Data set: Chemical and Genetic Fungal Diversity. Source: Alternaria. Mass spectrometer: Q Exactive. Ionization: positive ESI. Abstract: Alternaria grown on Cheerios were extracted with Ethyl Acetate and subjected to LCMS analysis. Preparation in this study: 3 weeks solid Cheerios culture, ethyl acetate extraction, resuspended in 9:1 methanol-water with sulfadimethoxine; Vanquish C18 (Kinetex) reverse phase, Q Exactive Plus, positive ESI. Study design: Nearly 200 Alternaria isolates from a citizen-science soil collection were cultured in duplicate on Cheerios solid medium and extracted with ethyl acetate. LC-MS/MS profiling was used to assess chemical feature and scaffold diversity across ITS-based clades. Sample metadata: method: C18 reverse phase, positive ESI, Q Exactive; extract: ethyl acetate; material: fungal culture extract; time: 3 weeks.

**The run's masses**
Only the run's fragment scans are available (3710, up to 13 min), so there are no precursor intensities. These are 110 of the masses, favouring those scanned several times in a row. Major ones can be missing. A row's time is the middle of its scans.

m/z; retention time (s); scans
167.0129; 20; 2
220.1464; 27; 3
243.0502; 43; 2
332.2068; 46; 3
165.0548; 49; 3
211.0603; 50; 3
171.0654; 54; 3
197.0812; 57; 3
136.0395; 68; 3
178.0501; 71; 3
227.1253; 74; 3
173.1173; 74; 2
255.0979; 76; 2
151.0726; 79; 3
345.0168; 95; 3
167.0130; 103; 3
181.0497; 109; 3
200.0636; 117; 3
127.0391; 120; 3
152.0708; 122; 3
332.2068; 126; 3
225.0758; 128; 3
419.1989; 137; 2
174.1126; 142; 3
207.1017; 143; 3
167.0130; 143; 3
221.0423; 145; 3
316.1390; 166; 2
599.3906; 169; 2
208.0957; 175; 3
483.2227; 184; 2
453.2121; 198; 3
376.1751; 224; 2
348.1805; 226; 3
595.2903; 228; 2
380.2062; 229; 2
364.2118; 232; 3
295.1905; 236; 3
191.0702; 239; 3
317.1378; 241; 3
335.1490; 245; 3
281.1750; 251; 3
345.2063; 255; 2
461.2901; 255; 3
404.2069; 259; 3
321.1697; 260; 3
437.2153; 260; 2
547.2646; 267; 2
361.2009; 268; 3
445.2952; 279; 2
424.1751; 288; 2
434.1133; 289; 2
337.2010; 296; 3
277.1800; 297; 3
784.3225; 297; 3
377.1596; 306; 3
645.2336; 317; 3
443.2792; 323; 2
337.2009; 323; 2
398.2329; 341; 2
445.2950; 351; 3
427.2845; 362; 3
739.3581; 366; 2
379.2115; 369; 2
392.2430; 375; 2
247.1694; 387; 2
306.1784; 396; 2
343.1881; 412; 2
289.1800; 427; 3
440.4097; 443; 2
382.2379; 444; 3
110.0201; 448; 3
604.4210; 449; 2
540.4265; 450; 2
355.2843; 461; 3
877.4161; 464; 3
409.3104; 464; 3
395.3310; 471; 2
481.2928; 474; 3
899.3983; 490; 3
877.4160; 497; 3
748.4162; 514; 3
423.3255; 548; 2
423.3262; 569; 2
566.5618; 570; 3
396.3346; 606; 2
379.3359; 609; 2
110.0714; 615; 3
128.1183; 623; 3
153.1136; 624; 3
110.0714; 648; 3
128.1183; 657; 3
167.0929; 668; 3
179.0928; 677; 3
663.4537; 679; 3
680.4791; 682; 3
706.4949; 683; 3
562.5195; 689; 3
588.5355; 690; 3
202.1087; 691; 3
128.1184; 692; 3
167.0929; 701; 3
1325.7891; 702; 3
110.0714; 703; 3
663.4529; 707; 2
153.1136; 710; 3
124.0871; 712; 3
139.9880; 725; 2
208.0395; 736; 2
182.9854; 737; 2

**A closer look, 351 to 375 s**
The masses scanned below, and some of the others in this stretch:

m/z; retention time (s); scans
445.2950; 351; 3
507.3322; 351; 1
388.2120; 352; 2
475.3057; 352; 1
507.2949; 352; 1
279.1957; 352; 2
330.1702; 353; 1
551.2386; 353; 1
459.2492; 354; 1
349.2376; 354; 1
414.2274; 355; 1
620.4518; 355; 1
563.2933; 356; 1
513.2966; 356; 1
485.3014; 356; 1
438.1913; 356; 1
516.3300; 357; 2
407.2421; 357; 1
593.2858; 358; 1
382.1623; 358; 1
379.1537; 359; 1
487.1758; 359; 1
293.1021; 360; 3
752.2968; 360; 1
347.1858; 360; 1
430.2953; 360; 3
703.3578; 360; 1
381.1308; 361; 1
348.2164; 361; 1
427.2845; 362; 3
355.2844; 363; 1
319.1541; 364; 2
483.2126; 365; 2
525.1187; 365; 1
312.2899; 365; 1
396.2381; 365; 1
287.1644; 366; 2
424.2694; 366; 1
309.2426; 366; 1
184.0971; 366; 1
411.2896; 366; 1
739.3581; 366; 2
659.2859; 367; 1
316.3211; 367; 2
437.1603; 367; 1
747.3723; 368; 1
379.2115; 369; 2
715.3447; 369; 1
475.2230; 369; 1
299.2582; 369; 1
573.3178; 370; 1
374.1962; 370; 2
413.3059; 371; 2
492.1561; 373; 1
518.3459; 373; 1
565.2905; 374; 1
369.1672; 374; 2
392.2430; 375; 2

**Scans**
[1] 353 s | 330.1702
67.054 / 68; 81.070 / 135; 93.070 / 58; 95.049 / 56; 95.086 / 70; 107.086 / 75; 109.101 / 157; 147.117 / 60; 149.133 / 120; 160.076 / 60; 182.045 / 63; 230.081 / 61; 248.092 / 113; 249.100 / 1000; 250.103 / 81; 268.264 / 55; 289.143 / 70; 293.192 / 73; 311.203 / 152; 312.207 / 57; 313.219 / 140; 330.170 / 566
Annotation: Ion formula probably C19H24NO4+.
Possible structures for C19H23NO4 [M+H]+ (probability):
- C=C(C)C1CC=C(CN2CC34C=CC(O3)C(C(=O)O)C4C2=O)CC1, p=0.11
- something else, p=0.89
Peak assignments:
- 330.170: C19H24NO4+ precursor
- 289.143: C17H21O4+ (C2H3N lost)
- 249.100: C13H15NO4+•
- 248.092: C13H14NO4+ (C6H10 lost)
- 230.081: C13H12NO3+ (C6H12O lost)
- 182.045: C8H8NO4+ (C11H16 lost)
- 160.076: C10H10NO+ (C9H14O3 lost)
- 149.133: C11H17+ (C8H7NO4 lost)
- 147.117: C11H15+ (C8H9NO4 lost)
- 109.101: C8H13+
- 107.086: C8H11+
- 95.086: C7H11+
- 95.049: C6H7O+
- 93.070: C7H9+
- 81.070: C6H9+
- 67.054: C5H7+

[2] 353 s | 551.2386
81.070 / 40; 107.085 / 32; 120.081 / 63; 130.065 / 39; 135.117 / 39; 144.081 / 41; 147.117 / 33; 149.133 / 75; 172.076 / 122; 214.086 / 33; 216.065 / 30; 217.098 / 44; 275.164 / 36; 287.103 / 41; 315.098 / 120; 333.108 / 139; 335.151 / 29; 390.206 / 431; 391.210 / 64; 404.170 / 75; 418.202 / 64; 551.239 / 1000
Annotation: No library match. Tentative formulas, best first: C30H35N2O8+ 0.46. Small ions: 149.133 C11H17+, 147.117 C11H15+, 144.081 C10H10N+, 135.117 C10H15+, 130.065 C9H8N+, 120.081 C8H10N+, 107.085 C8H11+, 81.070 C6H9+.

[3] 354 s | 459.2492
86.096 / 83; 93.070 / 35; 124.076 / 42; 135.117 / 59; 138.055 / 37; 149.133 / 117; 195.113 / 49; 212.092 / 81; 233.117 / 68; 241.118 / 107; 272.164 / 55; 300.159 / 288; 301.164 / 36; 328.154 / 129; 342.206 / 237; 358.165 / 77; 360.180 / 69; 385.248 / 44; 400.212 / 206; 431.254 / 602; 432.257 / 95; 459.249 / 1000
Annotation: Likely formula C25H34N2O6 ([M+H]+, ion C25H35N2O6+).
Peak assignments:
- 459.249: C25H35N2O6+ precursor
- 431.254: C24H35N2O5+ (CO lost)
- 400.212: C23H30NO5+ (C2H5NO lost)
- 385.248: C23H33N2O3+ (C2H2O3 lost)
- 360.180: C20H26NO5+ (C5H9NO lost)
- 358.165: C20H24NO5+ (C5H11NO lost)
- 342.206: C21H28NO3+ (C4H7NO3 lost)
- 328.154: C19H22NO4+ (C6H13NO2 lost)
- 300.159: C18H22NO3+ (C7H13NO3 lost)
- 272.164: C17H22NO2+ (C8H13NO4 lost)
- 241.118: C11H17N2O4+
- 233.117: C14H17O3+
- 212.092: C10H14NO4+
- 195.113: C10H15N2O2+
- 149.133: C11H17+
- 138.055: C7H8NO2+
- 135.117: C10H15+
- 124.076: C7H10NO+
- 93.070: C7H9+
- 86.096: C5H12N+

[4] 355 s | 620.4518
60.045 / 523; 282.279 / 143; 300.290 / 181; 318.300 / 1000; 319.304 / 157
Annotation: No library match. Tentative formulas, best first: C36H62NO7+ 0.77. Under C36H62NO7+: peaks explained: 318.300 C18H40NO3+, 300.290 C18H38NO2+, 282.279 C18H36NO+, 60.045 C2H6NO+.

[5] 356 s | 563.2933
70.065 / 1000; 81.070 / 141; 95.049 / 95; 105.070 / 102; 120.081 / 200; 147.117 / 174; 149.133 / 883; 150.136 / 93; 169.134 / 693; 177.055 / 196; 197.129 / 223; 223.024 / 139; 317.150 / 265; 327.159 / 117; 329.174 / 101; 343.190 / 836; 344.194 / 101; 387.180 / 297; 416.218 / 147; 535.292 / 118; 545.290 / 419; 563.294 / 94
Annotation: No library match. No formula scored well. Small ions: 169.134 C9H17N2O+, 149.133 C11H17+, 147.117 C11H15+, 120.081 C8H10N+, 105.070 C8H9+, 95.049 C6H7O+, 81.070 C6H9+, 70.065 C4H8N+.

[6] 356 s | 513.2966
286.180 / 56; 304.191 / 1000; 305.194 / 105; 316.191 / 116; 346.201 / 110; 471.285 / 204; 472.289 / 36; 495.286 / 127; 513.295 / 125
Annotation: The ion is C29H41N2O6+.
Peak assignments:
- 513.295: C29H41N2O6+ precursor
- 495.286: C29H39N2O5+ (H2O lost)
- 471.285: C27H39N2O5+ (C2H2O lost)
- 346.201: C20H28NO4+ (C9H13NO2 lost)
- 316.191: C19H26NO3+ (C10H15NO3 lost)
- 304.191: C18H26NO3+
- 286.180: C18H24NO2+

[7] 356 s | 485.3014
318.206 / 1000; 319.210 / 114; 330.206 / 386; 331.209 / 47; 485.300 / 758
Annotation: Likely formula C28H40N2O5 ([M+H]+, ion C28H41N2O5+).
Possible structures for C28H40N2O5 [M+H]+ (probability):
- CCC1CN2CCc3cc(OC)c(OC)c(O)c3C2CC1CC1NCCC2CC(=O)C(OC)=CC21 (in silico), p=0.08
- CCC1CN2CCc3c(cc(OC)c(OC)c3O)C2CC1CC1NCCC2CC(=O)C(OC)=CC21 (in silico), p=0.06
- something else, p=0.86
Peak assignments:
- 485.300: C28H41N2O5+ precursor
- 330.206: C20H28NO3+ (C8H13NO2 lost)
- 318.206: C19H28NO3+ (C9H13NO2 lost)

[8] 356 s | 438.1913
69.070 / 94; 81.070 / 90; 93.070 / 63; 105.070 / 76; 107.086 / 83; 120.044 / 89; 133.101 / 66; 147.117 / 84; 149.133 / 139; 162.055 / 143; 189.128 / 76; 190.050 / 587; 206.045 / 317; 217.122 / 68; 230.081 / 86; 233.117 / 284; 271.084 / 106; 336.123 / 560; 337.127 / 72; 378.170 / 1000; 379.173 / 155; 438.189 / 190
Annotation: Likely formula C25H27NO6 ([M+H]+, ion C25H28NO6+).
Peak assignments:
- 438.189: C25H28NO6+ precursor
- 378.170: C23H24NO4+ (C2H4O2 lost)
- 336.123: C20H18NO4+ (C5H10O2 lost)
- 271.084: C15H13NO4+•
- 233.117: C14H17O3+
- 230.081: C13H12NO3+
- 217.122: C14H17O2+
- 206.045: C10H8NO4+
- 190.050: C10H8NO3+
- 189.128: C13H17O+
- 162.055: C9H8NO2+
- 149.133: C11H17+
- 147.117: C11H15+
- 133.101: C10H13+
- 120.044: C7H6NO+
- 107.086: C8H11+
- 105.070: C8H9+
- 93.070: C7H9+
- 81.070: C6H9+
- 69.070: C5H9+

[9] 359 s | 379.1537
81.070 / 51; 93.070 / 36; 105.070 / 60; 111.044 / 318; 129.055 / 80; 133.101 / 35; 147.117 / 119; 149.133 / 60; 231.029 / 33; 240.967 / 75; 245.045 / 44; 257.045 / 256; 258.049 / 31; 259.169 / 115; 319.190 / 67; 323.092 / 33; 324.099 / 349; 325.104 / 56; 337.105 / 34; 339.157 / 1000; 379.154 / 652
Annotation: Ion formula probably C23H23O5+. Another ion of the same compound would help confirm this.

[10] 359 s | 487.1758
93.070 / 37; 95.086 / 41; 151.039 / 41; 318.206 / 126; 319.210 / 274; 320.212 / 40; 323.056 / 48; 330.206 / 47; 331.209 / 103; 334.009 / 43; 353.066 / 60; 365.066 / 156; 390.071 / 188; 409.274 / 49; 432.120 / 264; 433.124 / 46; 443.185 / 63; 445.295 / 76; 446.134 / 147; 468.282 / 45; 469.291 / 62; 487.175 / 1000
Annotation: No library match. No formula scored well. Small ions: 95.086 C7H11+, 93.070 C7H9+.

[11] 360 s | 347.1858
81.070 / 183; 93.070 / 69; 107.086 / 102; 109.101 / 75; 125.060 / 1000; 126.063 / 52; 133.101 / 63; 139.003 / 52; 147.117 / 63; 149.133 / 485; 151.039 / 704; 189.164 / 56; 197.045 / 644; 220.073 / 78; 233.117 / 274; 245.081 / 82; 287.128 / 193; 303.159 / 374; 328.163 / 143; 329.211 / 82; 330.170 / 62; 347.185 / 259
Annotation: Ion formula probably C20H27O5+.
Peak assignments:
- 347.185: C20H27O5+ precursor
- 303.159: C18H23O4+ (C2H4O lost)
- 287.128: C17H19O4+ (C3H8O lost)
- 245.081: C14H13O4+ (C6H14O lost)
- 233.117: C14H17O3+ (C6H10O2 lost)
- 197.045: C9H9O5+ (C11H18 lost)
- 189.164: C14H21+ (C6H6O5 lost)
- 151.039: C8H7O3+ (C12H20O2 lost)
- 149.133: C11H17+ (C9H10O5 lost)
- 147.117: C11H15+
- 133.101: C10H13+
- 125.060: C7H9O2+
- 109.101: C8H13+
- 107.086: C8H11+
- 93.070: C7H9+
- 81.070: C6H9+

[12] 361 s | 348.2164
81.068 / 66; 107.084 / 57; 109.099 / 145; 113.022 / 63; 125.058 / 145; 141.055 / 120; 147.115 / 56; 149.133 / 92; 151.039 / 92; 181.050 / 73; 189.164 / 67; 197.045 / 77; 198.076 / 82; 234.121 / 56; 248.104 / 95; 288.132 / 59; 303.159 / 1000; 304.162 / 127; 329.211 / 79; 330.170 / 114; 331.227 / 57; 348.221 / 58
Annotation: Ion formula probably C20H30NO4+. This scan alone may not settle the call.
Peak assignments:
- 348.221: C20H30NO4+ precursor
- 303.159: C18H23O4+ (C2H7N lost)
- 198.076: C9H12NO4+ (C11H18 lost)
- 189.164: C14H21+ (C6H9NO4 lost)
- 181.050: C9H9O4+ (C11H21N lost)
- 151.039: C8H7O3+ (C12H23NO lost)
- 149.133: C11H17+ (C9H13NO4 lost)
- 141.055: C7H9O3+

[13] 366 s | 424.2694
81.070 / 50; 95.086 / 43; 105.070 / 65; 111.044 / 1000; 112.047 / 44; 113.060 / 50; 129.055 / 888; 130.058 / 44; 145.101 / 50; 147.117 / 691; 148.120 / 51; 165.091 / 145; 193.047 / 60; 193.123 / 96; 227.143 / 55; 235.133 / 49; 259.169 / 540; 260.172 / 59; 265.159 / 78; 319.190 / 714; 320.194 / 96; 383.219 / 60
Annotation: Likely formula C23H34O6 ([M+NH4]+, ion C23H38NO6+).
Peak assignments:
- 319.190: C19H27O4+ (C4H11NO2 lost)
- 259.169: C17H23O2+ (C6H15NO4 lost)
- 235.133: C14H19O3+ (C9H19NO3 lost)
- 227.143: C16H19O+
- 193.123: C12H17O2+
- 165.091: C10H13O2+
- 147.117: C11H15+
- 145.101: C11H13+
- 129.055: C6H9O3+
- 113.060: C6H9O2+
- 111.044: C6H7O2+
- 105.070: C8H9+
- 95.086: C7H11+
- 81.070: C6H9+

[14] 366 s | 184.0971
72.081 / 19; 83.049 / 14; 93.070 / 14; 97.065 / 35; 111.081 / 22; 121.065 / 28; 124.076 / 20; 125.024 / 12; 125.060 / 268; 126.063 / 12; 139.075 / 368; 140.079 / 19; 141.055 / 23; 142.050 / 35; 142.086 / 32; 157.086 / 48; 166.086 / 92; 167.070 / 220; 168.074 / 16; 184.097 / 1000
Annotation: Likely formula C9H13NO3 ([M+H]+, ion C9H14NO3+).
Possible structures for C9H13NO3 [M+H]+ (probability):
- 3-Aipta, CC(=O)C1=C(O)C(C(C)C)NC1=O, p=0.15
- something else, p=0.85
Peak assignments:
- 184.097: C9H14NO3+ precursor
- 167.070: C9H11O3+ (NH3 lost)
- 166.086: C9H12NO2+ (H2O lost)
- 157.086: C8H13O3+ (HCN lost)
- 142.086: C7H12NO2+ (C2H2O lost)
- 142.050: C6H8NO3+ (C3H6 lost)
- 141.055: C7H9O3+ (C2H5N lost)
- 139.075: C8H11O2+ (CH3NO lost)
- 125.060: C7H9O2+ (C2H5NO lost)
- 124.076: C7H10NO+ (C2H4O2 lost)
- 121.065: C8H9O+ (CH5NO2 lost)
- 111.081: C7H11O+ (C2H3NO2 lost)
- 97.065: C6H9O+ (C3H5NO2 lost)
- 72.081: C4H10N+ (C5H4O3 lost)

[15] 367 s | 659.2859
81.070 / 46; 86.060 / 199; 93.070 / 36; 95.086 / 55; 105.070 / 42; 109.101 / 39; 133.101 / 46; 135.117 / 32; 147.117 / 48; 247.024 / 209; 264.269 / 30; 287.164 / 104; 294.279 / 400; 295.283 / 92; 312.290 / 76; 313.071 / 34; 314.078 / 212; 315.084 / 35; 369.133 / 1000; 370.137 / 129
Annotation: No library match. No formula scored well. Small ions: 95.086 C7H11+, 86.060 C4H8NO+.

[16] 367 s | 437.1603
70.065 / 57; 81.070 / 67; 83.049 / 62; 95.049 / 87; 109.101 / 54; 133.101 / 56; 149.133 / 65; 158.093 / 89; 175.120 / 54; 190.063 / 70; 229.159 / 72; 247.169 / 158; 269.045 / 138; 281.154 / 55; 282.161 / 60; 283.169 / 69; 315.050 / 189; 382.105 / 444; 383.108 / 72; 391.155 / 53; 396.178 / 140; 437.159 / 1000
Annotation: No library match. Tentative formulas, best first: C18H25N6O5S+ 0.14. Neutral losses: CH2O2 to 391.155. Small ions: 158.093 C6H12N3O2+, 149.133 C11H17+, 133.101 C10H13+, 109.101 C8H13+, 95.049 C6H7O+, 83.049 C5H7O+, 81.070 C6H9+, 70.065 C4H8N+.

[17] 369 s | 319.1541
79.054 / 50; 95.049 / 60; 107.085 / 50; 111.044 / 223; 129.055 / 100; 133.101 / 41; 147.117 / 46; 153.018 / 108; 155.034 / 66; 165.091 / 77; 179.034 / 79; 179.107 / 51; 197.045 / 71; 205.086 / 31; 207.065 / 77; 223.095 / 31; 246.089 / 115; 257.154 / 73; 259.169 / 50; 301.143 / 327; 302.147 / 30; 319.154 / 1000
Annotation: Likely formula C18H22O5 ([M+H]+, ion C18H23O5+).
Peak assignments:
- 319.154: C18H23O5+ precursor
- 301.143: C18H21O4+ (H2O lost)
- 257.154: C17H21O2+ (CH2O3 lost)
- 246.089: C14H14O4+•
- 207.065: C11H11O4+ (C7H12O lost)
- 205.086: C12H13O3+ (C6H10O2 lost)
- 197.045: C9H9O5+ (C9H14 lost)
- 179.107: C11H15O2+ (C7H8O3 lost)
- 179.034: C9H7O4+ (C9H16O lost)
- 165.091: C10H13O2+ (C8H10O3 lost)
- 155.034: C7H7O4+ (C11H16O lost)
- 153.018: C7H5O4+ (C11H18O lost)
- 147.117: C11H15+ (C7H8O5 lost)
- 133.101: C10H13+ (C8H10O5 lost)
- 129.055: C6H9O3+ (C12H14O2 lost)
- 111.044: C6H7O2+
- 107.085: C8H11+
- 95.049: C6H7O+
- 79.054: C6H7+

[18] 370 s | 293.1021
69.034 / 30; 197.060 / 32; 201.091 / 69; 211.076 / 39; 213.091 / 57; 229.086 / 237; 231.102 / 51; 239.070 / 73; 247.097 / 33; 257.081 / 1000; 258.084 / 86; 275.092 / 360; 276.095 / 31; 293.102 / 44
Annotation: C15H16O6, seen as [M+H]+. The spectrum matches Altenuene, COc1cc(O)c2c(c1)C1=CC(O)C(O)CC1(C)OC2=O (MSI level 2). A positional isomer or stereoisomer could give the same spectrum. Class: Benzopyrans.
Peak assignments:
- 293.102: C15H17O6+ precursor
- 275.092: C15H15O5+ (H2O lost)
- 257.081: C15H13O4+ (2 H2O lost)
- 239.070: C15H11O3+ (3 H2O lost)
- 231.102: C14H15O3+ (CH2O3 lost)
- 229.086: C14H13O3+ (CH2O2 + H2O lost)
- 213.091: C14H13O2+ (CH4O4 lost)
- 211.076: C14H11O2+
- 201.091: C13H13O2+ (C2H4O4 lost)
- 197.060: C13H9O2+
- 69.034: C4H5O+

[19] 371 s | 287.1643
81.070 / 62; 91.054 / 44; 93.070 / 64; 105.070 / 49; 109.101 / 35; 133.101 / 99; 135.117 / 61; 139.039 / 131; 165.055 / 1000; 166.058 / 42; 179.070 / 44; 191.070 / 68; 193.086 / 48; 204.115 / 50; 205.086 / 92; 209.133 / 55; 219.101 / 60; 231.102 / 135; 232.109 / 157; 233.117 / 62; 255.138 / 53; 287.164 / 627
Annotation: The ion is C18H23O3+. Possibly formed in the source.
Peak assignments:
- 287.164: C18H23O3+ precursor
- 255.138: C17H19O2+ (CH4O lost)
- 233.117: C14H17O3+ (C4H6 lost)
- 232.109: C14H16O3+•
- 231.102: C14H15O3+ (C4H8 lost)
- 219.101: C13H15O3+ (C5H8 lost)
- 209.133: C16H17+ (C2H6O3 lost)
- 205.086: C12H13O3+ (C6H10 lost)
- 193.086: C11H13O3+ (C7H10 lost)
- 191.070: C11H11O3+ (C7H12 lost)
- 179.070: C10H11O3+ (C8H12 lost)
- 165.055: C9H9O3+ (C9H14 lost)
- 139.039: C7H7O3+ (C11H16 lost)
- 135.117: C10H15+ (C8H8O3 lost)
- 133.101: C10H13+ (C8H10O3 lost)
- 105.070: C8H9+ (C10H14O3 lost)
- 93.070: C7H9+ (C11H14O3 lost)
- 91.054: C7H7+ (C11H16O3 lost)
- 81.070: C6H9+

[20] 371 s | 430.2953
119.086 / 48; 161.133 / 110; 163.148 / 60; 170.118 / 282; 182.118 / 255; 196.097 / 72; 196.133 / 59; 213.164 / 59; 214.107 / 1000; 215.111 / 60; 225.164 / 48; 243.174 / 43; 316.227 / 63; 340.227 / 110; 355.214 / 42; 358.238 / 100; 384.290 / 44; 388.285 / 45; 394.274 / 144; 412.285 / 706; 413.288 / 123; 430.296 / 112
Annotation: [M+H]+ of C26H39NO4; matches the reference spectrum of CCC(C)c1c(O)c(C(=O)C2C3C(C)CC(C)CC3C=CC2C2(C)OC2C)c(O)n1C. A positional isomer or stereoisomer could give the same spectrum.
Peak assignments:
- 430.296: C26H40NO4+ precursor
- 412.285: C26H38NO3+ (H2O lost)
- 394.274: C26H36NO2+ (2 H2O lost)
- 388.285: C24H38NO3+ (C2H2O lost)
- 384.290: C25H38NO2+ (CH2O2 lost)
- 358.238: C22H32NO3+ (C4H8O lost)
- 340.227: C22H30NO2+ (C4H10O2 lost)
- 316.227: C20H30NO2+ (C6H10O2 lost)
- 243.174: C17H23O+ (C9H17NO3 lost)
- 225.164: C17H21+
- 214.107: C10H16NO4+
- 213.164: C16H21+
- 196.133: C11H18NO2+
- 196.097: C10H14NO3+
- 182.118: C10H16NO2+
- 170.118: C9H16NO2+
- 163.148: C12H19+
- 161.133: C12H17+
- 119.086: C9H11+

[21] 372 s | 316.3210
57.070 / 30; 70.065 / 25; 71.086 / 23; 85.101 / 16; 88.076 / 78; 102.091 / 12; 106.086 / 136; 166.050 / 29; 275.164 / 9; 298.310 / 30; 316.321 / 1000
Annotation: The ion is C19H42NO2+.
Peak assignments:
- 316.321: C19H42NO2+ precursor
- 298.310: C19H40NO+ (H2O lost)
- 85.101: C6H13+
- 71.086: C5H11+
- 57.070: C4H9+

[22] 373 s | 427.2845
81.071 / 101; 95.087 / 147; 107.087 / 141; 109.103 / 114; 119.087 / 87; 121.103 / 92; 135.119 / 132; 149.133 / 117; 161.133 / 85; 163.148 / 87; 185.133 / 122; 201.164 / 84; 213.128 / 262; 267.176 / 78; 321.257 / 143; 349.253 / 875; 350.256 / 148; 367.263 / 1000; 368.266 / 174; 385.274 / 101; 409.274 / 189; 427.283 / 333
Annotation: The ion is C27H39O4+.
Peak assignments:
- 427.283: C27H39O4+ precursor
- 409.274: C27H37O3+ (H2O lost)
- 385.274: C25H37O3+ (C2H2O lost)
- 367.263: C25H35O2+ (C2H4O2 lost)
- 349.253: C25H33O+ (C2H6O3 lost)
- 321.257: C24H33+ (C3H6O4 lost)
- 213.128: C15H17O+
- 201.164: C15H21+
- 185.133: C14H17+
- 163.148: C12H19+
- 161.133: C12H17+
- 149.133: C11H17+

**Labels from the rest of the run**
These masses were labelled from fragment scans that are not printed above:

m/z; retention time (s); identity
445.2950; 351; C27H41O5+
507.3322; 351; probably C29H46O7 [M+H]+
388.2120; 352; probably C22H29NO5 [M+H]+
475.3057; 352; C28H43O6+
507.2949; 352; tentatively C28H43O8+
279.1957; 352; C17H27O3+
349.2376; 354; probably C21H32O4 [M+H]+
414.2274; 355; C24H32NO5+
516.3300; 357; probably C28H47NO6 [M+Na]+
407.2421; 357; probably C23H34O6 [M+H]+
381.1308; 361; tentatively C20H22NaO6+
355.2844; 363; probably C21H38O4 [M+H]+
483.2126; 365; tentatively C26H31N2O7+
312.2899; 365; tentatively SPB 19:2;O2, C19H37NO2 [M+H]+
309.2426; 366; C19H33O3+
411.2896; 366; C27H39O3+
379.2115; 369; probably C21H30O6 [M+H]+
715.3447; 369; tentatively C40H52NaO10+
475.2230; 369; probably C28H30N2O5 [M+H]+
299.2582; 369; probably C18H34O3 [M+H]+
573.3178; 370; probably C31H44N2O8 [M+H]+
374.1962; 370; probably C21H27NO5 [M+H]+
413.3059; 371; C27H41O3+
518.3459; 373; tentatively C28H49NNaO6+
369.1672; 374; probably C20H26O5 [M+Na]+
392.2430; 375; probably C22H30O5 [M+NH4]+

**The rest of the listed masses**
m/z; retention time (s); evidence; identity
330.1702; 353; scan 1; tentatively C19H24NO4+
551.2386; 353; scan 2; unlabelled
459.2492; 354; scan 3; probably C25H34N2O6 [M+H]+
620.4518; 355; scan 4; unlabelled
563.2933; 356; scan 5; unlabelled
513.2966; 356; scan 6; C29H41N2O6+
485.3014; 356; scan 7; probably C28H40N2O5 [M+H]+
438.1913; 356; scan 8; probably C25H27NO6 [M+H]+
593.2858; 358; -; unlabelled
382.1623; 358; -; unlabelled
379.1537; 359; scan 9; tentatively C23H23O5+
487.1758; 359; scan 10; unlabelled
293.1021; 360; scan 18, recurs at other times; putatively Altenuene, C15H16O6 [M+H]+ (perhaps background, or a peak's tail)
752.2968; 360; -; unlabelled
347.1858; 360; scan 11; tentatively C20H27O5+
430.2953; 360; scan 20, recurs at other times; putatively CCC(C)c1c(O)c(C(=O)C2C3C(C)CC(C)CC3C=CC2C2(C)OC2C)c(O)n1C, C26H39NO4 [M+H]+ (perhaps background, or a peak's tail)
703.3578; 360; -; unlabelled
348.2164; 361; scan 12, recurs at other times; tentatively C20H30NO4+ (perhaps background, or a peak's tail)
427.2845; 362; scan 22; C27H39O4+
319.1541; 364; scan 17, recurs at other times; probably C18H22O5 [M+H]+ (perhaps background, or a peak's tail)
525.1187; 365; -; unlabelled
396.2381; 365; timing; probably [M+NH4]+ of the molecule that gives 379.2115 (C21H30O6)
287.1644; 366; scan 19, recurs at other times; C18H23O3+ (perhaps background, or a peak's tail)
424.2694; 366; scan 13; probably C23H34O6 [M+NH4]+
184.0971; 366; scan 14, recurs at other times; probably C9H13NO3 [M+H]+ (perhaps background, or a peak's tail)
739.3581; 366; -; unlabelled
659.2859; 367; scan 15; unlabelled
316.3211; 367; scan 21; C19H42NO2+
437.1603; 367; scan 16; unlabelled
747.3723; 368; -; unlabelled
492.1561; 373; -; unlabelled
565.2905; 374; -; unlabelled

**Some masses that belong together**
- At 369 s, 2 masses probably come from one molecule, C21H30O6: 379.2115 [M+H]+ and 396.2381 [M+NH4]+.